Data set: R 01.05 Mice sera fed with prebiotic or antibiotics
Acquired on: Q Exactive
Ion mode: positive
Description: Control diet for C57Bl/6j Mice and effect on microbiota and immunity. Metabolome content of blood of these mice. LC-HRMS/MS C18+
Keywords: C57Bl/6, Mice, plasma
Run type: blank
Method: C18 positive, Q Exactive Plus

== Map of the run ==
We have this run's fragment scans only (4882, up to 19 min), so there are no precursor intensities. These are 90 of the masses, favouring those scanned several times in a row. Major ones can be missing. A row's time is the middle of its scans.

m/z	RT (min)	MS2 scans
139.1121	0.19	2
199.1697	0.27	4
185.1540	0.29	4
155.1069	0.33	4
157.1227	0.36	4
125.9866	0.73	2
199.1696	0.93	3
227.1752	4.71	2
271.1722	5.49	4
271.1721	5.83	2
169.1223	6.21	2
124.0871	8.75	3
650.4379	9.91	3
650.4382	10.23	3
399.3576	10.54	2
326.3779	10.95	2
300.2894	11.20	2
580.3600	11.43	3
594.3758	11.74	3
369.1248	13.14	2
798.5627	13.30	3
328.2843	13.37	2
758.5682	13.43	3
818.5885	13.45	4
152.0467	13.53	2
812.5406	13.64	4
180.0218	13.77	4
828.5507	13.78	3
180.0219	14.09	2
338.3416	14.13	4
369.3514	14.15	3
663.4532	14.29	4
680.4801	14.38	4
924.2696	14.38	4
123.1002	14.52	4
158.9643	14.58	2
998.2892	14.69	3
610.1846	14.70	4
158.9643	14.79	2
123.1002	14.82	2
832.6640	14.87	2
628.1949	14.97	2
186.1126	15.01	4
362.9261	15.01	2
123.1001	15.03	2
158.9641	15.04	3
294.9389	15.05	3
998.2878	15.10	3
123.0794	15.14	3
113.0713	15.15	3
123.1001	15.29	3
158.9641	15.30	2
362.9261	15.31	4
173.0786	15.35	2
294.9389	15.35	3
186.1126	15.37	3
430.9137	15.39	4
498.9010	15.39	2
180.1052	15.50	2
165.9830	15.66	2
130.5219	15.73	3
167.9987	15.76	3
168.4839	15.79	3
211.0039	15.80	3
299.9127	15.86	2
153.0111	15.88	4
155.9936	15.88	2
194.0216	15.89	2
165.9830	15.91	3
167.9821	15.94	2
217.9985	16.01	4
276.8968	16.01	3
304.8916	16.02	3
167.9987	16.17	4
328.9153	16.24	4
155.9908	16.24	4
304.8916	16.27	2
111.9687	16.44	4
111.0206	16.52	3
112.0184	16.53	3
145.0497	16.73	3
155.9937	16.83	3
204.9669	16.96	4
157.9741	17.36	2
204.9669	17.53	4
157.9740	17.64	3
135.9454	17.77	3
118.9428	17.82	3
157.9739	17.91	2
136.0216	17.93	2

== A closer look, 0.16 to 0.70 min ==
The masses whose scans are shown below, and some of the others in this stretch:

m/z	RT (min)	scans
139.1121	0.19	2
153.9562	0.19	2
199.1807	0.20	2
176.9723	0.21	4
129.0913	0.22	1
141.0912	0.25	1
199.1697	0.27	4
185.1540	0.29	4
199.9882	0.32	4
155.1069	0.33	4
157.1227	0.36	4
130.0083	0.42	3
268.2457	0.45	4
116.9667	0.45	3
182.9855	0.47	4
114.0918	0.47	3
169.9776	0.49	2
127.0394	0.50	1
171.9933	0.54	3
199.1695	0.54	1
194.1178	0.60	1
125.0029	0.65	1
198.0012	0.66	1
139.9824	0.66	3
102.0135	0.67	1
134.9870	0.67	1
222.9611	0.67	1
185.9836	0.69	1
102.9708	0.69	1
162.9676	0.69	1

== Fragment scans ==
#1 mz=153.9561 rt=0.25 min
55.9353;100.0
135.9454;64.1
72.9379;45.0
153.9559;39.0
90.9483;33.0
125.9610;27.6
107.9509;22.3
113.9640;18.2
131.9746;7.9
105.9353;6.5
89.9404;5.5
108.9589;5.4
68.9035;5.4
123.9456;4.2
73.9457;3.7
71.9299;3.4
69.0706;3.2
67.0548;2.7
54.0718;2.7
Reads as inorganic or metal-containing ion. (p = 0.80)

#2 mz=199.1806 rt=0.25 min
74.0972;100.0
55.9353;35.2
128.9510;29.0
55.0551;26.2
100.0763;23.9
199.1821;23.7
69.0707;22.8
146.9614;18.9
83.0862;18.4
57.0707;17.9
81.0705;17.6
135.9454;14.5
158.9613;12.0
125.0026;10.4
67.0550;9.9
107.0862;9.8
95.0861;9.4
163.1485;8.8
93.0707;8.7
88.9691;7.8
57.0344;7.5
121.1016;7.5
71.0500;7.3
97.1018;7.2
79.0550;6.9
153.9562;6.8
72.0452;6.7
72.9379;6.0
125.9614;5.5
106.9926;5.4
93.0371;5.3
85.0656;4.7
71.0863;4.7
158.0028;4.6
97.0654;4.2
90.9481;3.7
Best ion formula, uncertain: C11H23N2O+. (p = 0.57).
Possible structures for C11H22N2O [M+H]+ (probability):
- 3-cyclohexyl-1,1-diethylurea, CCN(CC)C(=O)NC1CCCCC1 (0.35)
- other (0.65)
Annotated peaks:
- 199.1821 C11H23N2O+ (precursor)
- 121.1016 C9H13+
- 107.0862 C8H11+
- 100.0763 C5H10NO+ loss of C6H13N
- 97.1018 C7H13+ loss of C4H10N2O
- 97.0654 C6H9O+ loss of C5H14N2
- 95.0861 C7H11+ loss of C4H12N2O
- 93.0707 C7H9+
- 85.0656 C5H9O+ loss of C6H14N2
- 83.0862 C6H11+ loss of C5H12N2O
- 81.0705 C6H9+ loss of C5H14N2O
- 79.0550 C6H7+
- 74.0972 C4H12N+ loss of C7H11NO
- 72.0452 C3H6NO+ loss of C8H17N
- 71.0863 C5H11+ loss of C6H12N2O
- 71.0500 C4H7O+ loss of C7H16N2
- 69.0707 C5H9+ loss of C6H14N2O
- 67.0550 C5H7+ loss of C6H16N2O
- 57.0707 C4H9+ loss of C7H14N2O
- 57.0344 C3H5O+ loss of C8H18N2
- 55.0551 C4H7+ loss of C7H16N2O

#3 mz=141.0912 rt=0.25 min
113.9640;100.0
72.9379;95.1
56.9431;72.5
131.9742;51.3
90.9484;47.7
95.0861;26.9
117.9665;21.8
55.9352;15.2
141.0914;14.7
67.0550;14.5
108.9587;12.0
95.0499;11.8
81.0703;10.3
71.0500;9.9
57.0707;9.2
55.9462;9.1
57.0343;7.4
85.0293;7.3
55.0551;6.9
Likely formula C8H12O2 ([M+H]+, ion C8H13O2+). Some main peaks are unassigned, so the spectrum may be mixed.

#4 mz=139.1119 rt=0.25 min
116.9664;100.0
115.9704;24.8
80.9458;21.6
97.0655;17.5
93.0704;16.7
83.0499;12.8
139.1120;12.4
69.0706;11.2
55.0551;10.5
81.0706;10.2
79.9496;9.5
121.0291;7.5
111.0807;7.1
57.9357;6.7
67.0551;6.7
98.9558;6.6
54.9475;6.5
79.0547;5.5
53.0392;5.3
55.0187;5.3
Composition C9H15O+; not identified further. Some main peaks are unassigned, so the spectrum may be mixed.

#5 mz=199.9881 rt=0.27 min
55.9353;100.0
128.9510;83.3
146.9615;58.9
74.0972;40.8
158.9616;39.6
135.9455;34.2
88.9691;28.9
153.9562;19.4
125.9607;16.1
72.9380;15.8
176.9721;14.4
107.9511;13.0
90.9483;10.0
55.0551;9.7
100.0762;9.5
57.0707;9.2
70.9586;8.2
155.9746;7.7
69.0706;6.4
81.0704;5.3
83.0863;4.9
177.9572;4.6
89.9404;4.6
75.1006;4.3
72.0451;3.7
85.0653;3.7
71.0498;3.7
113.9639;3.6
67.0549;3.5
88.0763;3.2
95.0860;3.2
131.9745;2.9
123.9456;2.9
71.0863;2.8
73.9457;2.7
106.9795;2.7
Reads as inorganic or metal-containing ion. (p = 0.80)

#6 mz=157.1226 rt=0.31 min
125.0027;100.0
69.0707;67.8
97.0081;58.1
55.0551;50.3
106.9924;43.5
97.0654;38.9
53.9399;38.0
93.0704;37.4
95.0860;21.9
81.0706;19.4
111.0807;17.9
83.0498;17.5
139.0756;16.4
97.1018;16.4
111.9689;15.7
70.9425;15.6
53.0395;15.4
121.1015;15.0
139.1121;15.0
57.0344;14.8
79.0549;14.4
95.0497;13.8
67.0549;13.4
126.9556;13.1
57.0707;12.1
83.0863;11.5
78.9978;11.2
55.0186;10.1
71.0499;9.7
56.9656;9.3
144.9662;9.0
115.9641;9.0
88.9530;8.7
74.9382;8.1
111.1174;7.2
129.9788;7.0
Likely formula C9H16O2 ([M+H]+, ion C9H17O2+). (p = 0.96).
Annotated peaks:
- 139.1121 C9H15O+ loss of H2O
- 121.1015 C9H13+ loss of 2 H2O
- 111.1174 C8H15+ loss of CH2O2
- 111.0807 C7H11O+ loss of C2H6O
- 97.1018 C7H13+ loss of C2H4O2
- 97.0654 C6H9O+ loss of C3H8O
- 95.0860 C7H11+ loss of C2H6O2
- 95.0497 C6H7O+
- 93.0704 C7H9+
- 83.0863 C6H11+ loss of C3H6O2
- 83.0498 C5H7O+ loss of C4H10O
- 81.0706 C6H9+ loss of C3H8O2
- 79.0549 C6H7+
- 71.0499 C4H7O+ loss of C5H10O
- 69.0707 C5H9+ loss of C4H8O2
- 67.0549 C5H7+ loss of C4H10O2
- 57.0707 C4H9+ loss of C5H8O2
- 57.0344 C3H5O+ loss of C6H12O
- 55.0551 C4H7+ loss of C5H10O2
- 55.0186 C3H3O+ loss of C6H14O
- 53.0395 C4H5+ loss of C5H12O2

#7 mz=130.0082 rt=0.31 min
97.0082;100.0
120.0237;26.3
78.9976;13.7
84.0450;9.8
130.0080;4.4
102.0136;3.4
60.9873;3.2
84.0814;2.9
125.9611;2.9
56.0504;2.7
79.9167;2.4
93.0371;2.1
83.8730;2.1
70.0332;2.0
Reads as aluminium adduct ion (AlC3H5NO3+). (p = 0.52)

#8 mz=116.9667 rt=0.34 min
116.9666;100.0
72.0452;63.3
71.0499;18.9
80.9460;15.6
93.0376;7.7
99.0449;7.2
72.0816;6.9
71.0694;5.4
Precursor loses 2 H2O to 80.9460.

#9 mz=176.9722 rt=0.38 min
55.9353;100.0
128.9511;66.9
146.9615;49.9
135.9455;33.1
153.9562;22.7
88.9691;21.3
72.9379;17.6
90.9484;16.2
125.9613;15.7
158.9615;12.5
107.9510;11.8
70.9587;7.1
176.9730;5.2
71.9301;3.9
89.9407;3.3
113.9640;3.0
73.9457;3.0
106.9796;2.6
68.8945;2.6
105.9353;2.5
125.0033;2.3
Reads as inorganic or metal-containing ion. (p = 0.80)

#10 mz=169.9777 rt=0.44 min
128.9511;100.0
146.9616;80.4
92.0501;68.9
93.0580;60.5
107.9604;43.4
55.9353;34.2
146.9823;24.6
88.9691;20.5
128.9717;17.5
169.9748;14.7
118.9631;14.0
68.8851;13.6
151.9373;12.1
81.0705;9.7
Reads as inorganic or metal-containing ion. (p = 0.80)

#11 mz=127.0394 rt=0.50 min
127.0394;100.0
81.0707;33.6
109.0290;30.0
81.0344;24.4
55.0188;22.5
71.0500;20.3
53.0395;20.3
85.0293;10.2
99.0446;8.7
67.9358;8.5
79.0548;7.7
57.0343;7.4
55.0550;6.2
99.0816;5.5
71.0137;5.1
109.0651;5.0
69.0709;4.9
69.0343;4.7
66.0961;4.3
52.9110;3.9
Composition C6H7O3+; not identified further. (p = 1.00). Class: Pyrans.
Annotated peaks:
- 127.0394 C6H7O3+ (precursor)
- 109.0290 C6H5O2+ loss of H2O
- 99.0446 C5H7O2+ loss of CO
- 85.0293 C4H5O2+ loss of C2H2O
- 81.0344 C5H5O+ loss of CH2O2
- 71.0500 C4H7O+ loss of C2O2
- 71.0137 C3H3O2+ loss of C3H4O
- 69.0343 C4H5O+ loss of C2H2O2
- 57.0343 C3H5O+ loss of C3H2O2
- 55.0550 C4H7+ loss of C2O3
- 55.0188 C3H3O+ loss of C3H4O2
- 53.0395 C4H5+ loss of C2H2O3

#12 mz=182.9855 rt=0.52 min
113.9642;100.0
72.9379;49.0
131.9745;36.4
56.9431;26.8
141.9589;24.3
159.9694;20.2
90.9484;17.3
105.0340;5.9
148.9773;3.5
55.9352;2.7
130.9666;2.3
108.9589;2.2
Reads as inorganic or metal-containing ion. (p = 0.80)

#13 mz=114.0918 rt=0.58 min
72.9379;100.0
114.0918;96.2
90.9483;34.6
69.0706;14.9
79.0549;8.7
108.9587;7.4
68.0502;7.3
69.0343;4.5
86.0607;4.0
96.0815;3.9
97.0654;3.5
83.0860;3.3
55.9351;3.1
Composition C6H12NO+; not identified further. Some main peaks are unassigned, so the spectrum may be mixed.

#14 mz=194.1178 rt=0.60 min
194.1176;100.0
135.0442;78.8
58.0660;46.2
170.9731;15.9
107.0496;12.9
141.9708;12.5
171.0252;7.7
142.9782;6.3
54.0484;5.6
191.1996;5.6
[M]+ of C11H16NO2; best candidate, uncertain: (4-carboxyphenyl)methyl-trimethylazanium, C[N+](C)(C)Cc1ccc(C(=O)O)cc1. (p = 0.55).
Possible structures for C11H16NO2 [M]+ (probability):
- (4-carboxyphenyl)methyl-trimethylazanium, C[N+](C)(C)Cc1ccc(C(=O)O)cc1 (0.55)
- (3-carboxyphenyl)methyl-trimethylazanium, C[N+](C)(C)Cc1cccc(C(=O)O)c1 (0.06)
- other (0.39)
Annotated peaks:
- 194.1176 C11H16NO2+ (precursor)
- 135.0442 C8H7O2+ loss of C3H9N
- 107.0496 C7H7O+ loss of C4H9NO
- 58.0660 C3H8N+ loss of C8H8O2

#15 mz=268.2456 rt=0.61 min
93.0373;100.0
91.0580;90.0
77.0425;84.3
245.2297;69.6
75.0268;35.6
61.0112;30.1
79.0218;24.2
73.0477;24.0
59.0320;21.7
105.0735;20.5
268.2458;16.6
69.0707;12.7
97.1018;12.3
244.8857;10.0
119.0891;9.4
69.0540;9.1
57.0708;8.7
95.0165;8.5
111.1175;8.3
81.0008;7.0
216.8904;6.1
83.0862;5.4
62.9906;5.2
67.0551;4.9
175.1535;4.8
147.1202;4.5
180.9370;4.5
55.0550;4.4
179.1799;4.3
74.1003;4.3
Unknown.

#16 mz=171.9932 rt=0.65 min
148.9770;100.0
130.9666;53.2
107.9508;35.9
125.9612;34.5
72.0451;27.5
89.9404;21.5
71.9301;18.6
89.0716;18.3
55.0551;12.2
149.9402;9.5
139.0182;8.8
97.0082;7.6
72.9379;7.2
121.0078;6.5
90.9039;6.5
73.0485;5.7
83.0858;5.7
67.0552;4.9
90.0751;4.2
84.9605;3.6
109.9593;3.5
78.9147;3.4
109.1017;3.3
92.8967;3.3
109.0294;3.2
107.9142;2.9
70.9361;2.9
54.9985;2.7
Reads as iron adduct ion (FeC4H8N2O2+). (p = 0.90)

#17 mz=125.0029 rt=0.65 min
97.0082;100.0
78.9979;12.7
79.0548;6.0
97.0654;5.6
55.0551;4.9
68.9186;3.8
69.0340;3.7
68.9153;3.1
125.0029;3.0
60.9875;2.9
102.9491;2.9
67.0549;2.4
Reads as inorganic or metal-containing ion. A better scan would help confirm this. (p = 0.75)

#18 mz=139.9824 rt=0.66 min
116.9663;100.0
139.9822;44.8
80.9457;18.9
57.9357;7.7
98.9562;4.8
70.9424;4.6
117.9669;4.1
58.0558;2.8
Reads as inorganic or metal-containing ion. (p = 0.80)

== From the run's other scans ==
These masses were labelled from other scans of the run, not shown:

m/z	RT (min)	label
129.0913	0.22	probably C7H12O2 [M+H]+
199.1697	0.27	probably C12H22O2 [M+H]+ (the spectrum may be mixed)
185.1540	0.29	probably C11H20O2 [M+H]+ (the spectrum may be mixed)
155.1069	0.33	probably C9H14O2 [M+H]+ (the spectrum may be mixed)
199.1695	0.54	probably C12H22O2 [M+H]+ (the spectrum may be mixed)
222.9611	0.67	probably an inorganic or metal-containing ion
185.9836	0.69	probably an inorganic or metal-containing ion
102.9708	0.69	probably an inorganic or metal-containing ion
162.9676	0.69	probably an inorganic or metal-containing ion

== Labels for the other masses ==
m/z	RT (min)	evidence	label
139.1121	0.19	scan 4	probably C9H15O+ (the spectrum may be mixed)
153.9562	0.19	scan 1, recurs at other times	probably an inorganic or metal-containing ion (perhaps background, or a peak's tail)
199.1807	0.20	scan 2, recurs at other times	tentatively C11H23N2O+ (perhaps background, or a peak's tail)
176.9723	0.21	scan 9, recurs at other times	probably an inorganic or metal-containing ion (perhaps background, or a peak's tail)
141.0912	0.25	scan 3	probably C8H12O2 [M+H]+ (the spectrum may be mixed)
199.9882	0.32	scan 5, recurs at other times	probably an inorganic or metal-containing ion (perhaps background, or a peak's tail)
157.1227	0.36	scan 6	probably C9H16O2 [M+H]+
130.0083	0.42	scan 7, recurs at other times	probably an aluminium adduct ion (perhaps background, or a peak's tail)
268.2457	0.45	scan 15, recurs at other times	no label (perhaps background, or a peak's tail)
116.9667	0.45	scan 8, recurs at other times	no label (perhaps background, or a peak's tail)
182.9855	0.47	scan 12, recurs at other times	probably an inorganic or metal-containing ion (perhaps background, or a peak's tail)
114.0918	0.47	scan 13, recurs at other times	probably C6H12NO+ (the spectrum may be mixed) (perhaps background, or a peak's tail)
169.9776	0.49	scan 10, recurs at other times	probably an inorganic or metal-containing ion (perhaps background, or a peak's tail)
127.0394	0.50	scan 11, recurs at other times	C6H7O3+ (perhaps background, or a peak's tail)
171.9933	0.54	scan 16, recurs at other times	probably an iron adduct ion (perhaps background, or a peak's tail)
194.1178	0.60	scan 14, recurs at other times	tentatively (4-carboxyphenyl)methyl-trimethylazanium, C11H16NO2 [M]+, usually a lab contaminant (perhaps background, or a peak's tail)
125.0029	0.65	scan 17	probably an inorganic or metal-containing ion
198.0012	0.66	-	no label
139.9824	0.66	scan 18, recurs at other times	probably an inorganic or metal-containing ion (perhaps background, or a peak's tail)
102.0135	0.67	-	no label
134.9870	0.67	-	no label